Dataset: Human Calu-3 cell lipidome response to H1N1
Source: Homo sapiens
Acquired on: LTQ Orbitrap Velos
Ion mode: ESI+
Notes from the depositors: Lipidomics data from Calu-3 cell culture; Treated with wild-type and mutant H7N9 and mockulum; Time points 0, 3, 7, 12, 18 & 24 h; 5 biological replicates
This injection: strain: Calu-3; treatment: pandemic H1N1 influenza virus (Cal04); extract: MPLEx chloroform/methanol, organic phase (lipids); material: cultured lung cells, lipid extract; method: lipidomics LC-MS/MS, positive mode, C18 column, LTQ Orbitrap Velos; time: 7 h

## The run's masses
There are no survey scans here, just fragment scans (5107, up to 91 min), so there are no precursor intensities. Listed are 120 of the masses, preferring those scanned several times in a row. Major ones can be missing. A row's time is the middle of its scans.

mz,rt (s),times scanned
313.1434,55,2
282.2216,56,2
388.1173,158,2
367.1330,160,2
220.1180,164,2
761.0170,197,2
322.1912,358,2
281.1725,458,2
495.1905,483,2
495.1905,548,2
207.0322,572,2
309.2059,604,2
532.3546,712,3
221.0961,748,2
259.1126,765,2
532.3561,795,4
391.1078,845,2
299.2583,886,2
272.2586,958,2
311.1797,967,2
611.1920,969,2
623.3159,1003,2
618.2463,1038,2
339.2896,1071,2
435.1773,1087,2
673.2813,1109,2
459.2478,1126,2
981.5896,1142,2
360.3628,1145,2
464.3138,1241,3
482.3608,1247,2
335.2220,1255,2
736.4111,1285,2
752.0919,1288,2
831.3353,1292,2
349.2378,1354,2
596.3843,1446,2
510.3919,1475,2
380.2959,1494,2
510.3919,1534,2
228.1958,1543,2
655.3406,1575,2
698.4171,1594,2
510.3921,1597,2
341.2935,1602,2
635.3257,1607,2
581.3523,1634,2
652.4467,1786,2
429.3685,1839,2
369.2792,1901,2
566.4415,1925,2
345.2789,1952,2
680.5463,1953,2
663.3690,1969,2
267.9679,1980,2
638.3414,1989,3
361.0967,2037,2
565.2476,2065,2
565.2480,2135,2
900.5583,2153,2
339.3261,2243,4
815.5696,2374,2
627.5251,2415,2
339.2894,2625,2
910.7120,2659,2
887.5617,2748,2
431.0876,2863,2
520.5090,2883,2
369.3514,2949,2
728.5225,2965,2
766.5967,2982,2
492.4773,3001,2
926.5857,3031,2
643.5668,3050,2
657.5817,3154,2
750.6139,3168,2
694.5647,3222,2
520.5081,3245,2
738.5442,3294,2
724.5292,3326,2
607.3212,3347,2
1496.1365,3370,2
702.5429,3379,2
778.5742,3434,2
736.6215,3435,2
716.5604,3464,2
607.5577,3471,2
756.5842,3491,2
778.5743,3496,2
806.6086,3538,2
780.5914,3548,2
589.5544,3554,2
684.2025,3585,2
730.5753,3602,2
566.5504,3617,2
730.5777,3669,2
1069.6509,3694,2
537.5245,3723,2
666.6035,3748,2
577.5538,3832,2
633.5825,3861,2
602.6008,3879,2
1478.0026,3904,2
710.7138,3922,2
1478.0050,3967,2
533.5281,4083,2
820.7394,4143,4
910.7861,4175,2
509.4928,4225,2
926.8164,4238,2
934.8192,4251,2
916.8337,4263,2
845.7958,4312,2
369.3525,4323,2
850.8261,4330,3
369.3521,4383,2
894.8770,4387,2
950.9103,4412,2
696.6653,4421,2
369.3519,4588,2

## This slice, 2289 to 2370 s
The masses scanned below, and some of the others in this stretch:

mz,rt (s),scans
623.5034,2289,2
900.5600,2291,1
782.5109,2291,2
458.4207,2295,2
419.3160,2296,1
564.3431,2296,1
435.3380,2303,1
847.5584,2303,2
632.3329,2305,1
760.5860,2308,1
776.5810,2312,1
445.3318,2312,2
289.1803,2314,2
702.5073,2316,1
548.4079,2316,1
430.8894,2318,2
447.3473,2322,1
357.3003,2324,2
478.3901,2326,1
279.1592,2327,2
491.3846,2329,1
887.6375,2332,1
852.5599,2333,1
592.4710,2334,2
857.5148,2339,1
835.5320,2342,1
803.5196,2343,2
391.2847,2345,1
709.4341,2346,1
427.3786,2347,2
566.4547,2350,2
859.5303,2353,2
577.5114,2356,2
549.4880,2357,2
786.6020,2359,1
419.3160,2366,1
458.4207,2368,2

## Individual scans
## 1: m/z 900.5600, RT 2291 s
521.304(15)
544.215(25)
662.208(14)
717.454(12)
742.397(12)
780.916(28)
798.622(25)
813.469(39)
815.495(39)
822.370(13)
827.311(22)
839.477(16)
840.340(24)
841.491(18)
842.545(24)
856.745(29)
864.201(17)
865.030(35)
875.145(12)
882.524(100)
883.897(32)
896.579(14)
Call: Tentative composition C47H83NO13P+. Another ion of the same compound would help confirm this.

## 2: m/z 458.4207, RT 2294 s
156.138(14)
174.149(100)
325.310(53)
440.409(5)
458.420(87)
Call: C27H56NO4+; most likely C27H55NO4 as [M+H]+. No structure assigned. (p = 0.94). Class: Fatty Acyls.
Possible structures for C27H55NO4 [M+H]+ (probability):
- CCCCCCCCCCCCCCCCCC(=O)OC(C)CN(CC(C)O)CC(C)O (in silico) (0.10)
- not listed (0.90)
Annotated peaks:
- m/z 156.138 C9H18NO+
- m/z 174.149 C9H20NO2+
- m/z 325.310 C21H41O2+
- m/z 440.409 C27H54NO3+ loss of H2O
- m/z 458.420 precursor

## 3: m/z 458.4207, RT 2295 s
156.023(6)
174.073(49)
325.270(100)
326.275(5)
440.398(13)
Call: Ion formula C27H56NO4+; adduct and structure open. A better scan would help confirm this.

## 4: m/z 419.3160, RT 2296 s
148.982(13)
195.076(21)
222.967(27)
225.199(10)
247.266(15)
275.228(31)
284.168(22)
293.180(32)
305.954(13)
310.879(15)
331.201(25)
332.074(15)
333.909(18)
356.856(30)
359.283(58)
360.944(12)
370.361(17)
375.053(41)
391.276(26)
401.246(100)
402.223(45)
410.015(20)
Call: Tentative composition C26H43O4+. A better scan would help confirm this.

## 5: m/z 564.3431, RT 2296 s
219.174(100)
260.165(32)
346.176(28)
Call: Ranked ion formulas (unconfirmed): C33H46N3O5+, score 0.43. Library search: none.

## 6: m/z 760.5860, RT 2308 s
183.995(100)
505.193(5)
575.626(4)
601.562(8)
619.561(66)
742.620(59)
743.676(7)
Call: Probably PE 37:1, C42H82NO8P, as [M+H]+.

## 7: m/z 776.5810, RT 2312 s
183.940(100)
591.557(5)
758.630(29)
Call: Tentative composition C42H83NO9P+. A better scan would help confirm this. (p = 0.76)

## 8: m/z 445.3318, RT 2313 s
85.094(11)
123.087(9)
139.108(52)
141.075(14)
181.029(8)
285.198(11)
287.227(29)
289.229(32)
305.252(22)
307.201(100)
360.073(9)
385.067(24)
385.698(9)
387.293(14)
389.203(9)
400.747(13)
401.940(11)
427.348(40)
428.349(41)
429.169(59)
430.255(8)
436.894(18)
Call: Tentative composition C28H45O4+. A better scan would help confirm this. Much of the strong signal is not assigned to this ion.

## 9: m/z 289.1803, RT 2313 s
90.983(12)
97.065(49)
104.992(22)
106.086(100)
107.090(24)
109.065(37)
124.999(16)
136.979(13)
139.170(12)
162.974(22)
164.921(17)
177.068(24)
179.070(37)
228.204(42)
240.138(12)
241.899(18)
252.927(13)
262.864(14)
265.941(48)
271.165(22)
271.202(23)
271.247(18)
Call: Tentative composition C18H25O3+. This spectrum alone may not be enough to confirm it.

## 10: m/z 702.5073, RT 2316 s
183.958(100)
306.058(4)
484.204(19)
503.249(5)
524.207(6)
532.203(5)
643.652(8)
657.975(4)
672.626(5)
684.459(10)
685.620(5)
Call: Tentative composition C38H73NO8P+. A better scan would help confirm this. Much of the strong signal is not assigned to this ion.

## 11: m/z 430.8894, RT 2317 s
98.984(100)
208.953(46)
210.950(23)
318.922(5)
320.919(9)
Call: Likely inorganic or metal-containing ion. (p = 0.80)

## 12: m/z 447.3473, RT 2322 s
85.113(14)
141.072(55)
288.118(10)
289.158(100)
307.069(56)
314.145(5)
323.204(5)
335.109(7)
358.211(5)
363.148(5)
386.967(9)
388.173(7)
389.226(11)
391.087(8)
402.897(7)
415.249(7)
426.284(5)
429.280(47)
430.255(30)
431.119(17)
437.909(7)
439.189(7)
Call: Tentative composition C28H47O4+. A better scan would help confirm this. Much of the strong signal is not assigned to this ion.

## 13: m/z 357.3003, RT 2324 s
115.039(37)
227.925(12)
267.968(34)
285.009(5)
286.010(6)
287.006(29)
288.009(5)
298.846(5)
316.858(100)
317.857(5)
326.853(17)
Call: Tentative composition C21H41O4+. Much of the strong signal is not assigned to this ion.

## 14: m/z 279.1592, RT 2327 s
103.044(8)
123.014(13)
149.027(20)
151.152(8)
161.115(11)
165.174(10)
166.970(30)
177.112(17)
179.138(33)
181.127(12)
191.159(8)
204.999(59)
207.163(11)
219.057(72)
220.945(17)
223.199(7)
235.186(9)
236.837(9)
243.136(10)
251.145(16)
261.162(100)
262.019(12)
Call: Ion formula C16H23O4+; adduct and structure open. A better scan would help confirm this. Much of the strong signal is not assigned to this ion.

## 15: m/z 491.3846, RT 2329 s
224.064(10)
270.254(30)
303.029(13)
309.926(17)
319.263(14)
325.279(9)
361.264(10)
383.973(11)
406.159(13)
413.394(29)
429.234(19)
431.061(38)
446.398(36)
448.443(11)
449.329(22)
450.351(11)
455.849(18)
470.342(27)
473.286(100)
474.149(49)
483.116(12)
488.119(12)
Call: Tentative composition C29H51N2O4+. A better scan would help confirm this. Much of the strong signal is not assigned to this ion.

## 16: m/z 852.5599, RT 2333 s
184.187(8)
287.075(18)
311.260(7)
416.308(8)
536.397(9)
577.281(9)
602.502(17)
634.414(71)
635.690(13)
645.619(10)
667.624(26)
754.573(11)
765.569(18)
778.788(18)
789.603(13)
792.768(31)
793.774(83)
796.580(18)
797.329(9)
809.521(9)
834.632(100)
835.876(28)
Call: Tentative composition C43H83NO13P+.

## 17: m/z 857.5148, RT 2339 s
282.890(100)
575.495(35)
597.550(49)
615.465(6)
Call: Ion formula C43H79NaO13P+; adduct and structure open. A better scan would help confirm this. Much of the strong signal is not assigned to this ion.

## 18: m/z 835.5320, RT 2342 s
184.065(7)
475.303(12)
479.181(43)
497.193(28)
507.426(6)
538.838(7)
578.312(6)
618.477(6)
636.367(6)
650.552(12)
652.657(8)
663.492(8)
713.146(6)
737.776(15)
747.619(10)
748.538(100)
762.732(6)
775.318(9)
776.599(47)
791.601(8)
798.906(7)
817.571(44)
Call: Tentative composition C43H80O13P+. Another ion of the same compound would help confirm this.

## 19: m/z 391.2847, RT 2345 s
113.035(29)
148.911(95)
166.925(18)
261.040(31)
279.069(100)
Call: Tentative composition C24H39O4+. A better scan would help confirm this. Much of the strong signal is not assigned to this ion.

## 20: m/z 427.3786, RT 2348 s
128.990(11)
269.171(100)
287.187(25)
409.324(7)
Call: Ion formula C26H51O4+; adduct and structure open. A better scan would help confirm this. Much of the strong signal is not assigned to this ion.

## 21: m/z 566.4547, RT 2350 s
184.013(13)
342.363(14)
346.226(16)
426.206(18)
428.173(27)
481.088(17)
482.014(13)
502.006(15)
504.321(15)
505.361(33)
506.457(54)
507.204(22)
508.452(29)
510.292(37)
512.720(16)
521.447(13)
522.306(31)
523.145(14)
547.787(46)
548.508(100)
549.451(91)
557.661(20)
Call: Ion formula C30H65NO6P+; adduct and structure open. A better scan would help confirm this.

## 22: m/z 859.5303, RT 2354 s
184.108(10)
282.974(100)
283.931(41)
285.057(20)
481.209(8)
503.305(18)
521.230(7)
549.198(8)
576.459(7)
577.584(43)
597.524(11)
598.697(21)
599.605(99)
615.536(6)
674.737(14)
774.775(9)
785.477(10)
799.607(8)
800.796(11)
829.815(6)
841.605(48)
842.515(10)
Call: Tentative composition C45H80O13P+. A better scan would help confirm this.

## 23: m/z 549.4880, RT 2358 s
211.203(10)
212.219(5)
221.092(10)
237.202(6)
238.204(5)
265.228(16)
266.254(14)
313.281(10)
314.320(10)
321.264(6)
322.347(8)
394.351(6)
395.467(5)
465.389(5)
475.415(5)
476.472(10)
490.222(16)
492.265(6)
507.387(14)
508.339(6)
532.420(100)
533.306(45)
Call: Tentative composition C35H65O4+. A better scan would help confirm this. Much of the strong signal is not assigned to this ion.

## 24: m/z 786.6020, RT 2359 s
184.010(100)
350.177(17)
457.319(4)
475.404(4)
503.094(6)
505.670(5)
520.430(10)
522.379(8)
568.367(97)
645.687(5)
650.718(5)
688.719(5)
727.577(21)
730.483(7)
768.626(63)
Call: Tentative composition C44H85NO8P+.

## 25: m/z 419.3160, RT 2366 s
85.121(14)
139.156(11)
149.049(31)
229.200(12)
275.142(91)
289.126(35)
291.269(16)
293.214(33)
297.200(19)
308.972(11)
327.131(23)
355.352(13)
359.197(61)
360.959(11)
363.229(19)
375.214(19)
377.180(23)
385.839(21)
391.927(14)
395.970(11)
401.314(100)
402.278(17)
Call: Tentative composition C26H43O4+. A better scan would help confirm this.

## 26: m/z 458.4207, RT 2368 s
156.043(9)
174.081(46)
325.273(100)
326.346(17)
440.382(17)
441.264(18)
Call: Ion formula C27H56NO4+; adduct and structure open. A better scan would help confirm this.

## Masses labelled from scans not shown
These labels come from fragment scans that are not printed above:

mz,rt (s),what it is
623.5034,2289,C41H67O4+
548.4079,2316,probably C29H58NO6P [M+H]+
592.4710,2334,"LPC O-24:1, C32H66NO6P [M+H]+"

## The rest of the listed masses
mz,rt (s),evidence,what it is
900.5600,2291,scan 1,tentatively C47H83NO13P+
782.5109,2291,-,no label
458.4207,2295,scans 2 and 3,probably C27H55NO4 [M+H]+
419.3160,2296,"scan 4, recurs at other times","tentatively C26H43O4+ (perhaps background, or a peak's tail)"
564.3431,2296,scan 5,no label
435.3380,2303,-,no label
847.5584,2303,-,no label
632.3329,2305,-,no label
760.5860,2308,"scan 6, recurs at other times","likely PE 37:1, C42H82NO8P [M+H]+ (perhaps background, or a peak's tail)"
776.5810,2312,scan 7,tentatively C42H83NO9P+
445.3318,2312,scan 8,tentatively C28H45O4+ (the spectrum may be mixed)
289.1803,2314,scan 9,tentatively C18H25O3+
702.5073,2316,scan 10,tentatively C38H73NO8P+ (the spectrum may be mixed)
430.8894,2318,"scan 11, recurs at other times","probably an inorganic or metal-containing ion (perhaps background, or a peak's tail)"
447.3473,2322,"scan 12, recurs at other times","tentatively C28H47O4+ (the spectrum may be mixed) (perhaps background, or a peak's tail)"
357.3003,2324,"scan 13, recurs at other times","tentatively C21H41O4+ (the spectrum may be mixed) (perhaps background, or a peak's tail)"
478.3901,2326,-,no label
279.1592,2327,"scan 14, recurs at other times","probably C16H23O4+ (the spectrum may be mixed) (perhaps background, or a peak's tail)"
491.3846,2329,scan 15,tentatively C29H51N2O4+ (the spectrum may be mixed)
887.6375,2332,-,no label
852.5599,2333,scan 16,tentatively C43H83NO13P+
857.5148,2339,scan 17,probably C43H79NaO13P+ (the spectrum may be mixed)
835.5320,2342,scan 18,tentatively C43H80O13P+
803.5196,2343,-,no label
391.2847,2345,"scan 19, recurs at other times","tentatively C24H39O4+ (the spectrum may be mixed) (perhaps background, or a peak's tail)"
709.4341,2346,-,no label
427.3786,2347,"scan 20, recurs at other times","probably C26H51O4+ (the spectrum may be mixed) (perhaps background, or a peak's tail)"
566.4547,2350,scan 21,probably C30H65NO6P+
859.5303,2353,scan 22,tentatively C45H80O13P+
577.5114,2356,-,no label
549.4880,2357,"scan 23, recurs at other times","tentatively C35H65O4+ (the spectrum may be mixed) (perhaps background, or a peak's tail)"
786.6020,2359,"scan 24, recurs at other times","tentatively C44H85NO8P+ (perhaps background, or a peak's tail)"
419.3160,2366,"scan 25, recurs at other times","tentatively C26H43O4+ (perhaps background, or a peak's tail)"
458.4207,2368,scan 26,probably C27H56NO4+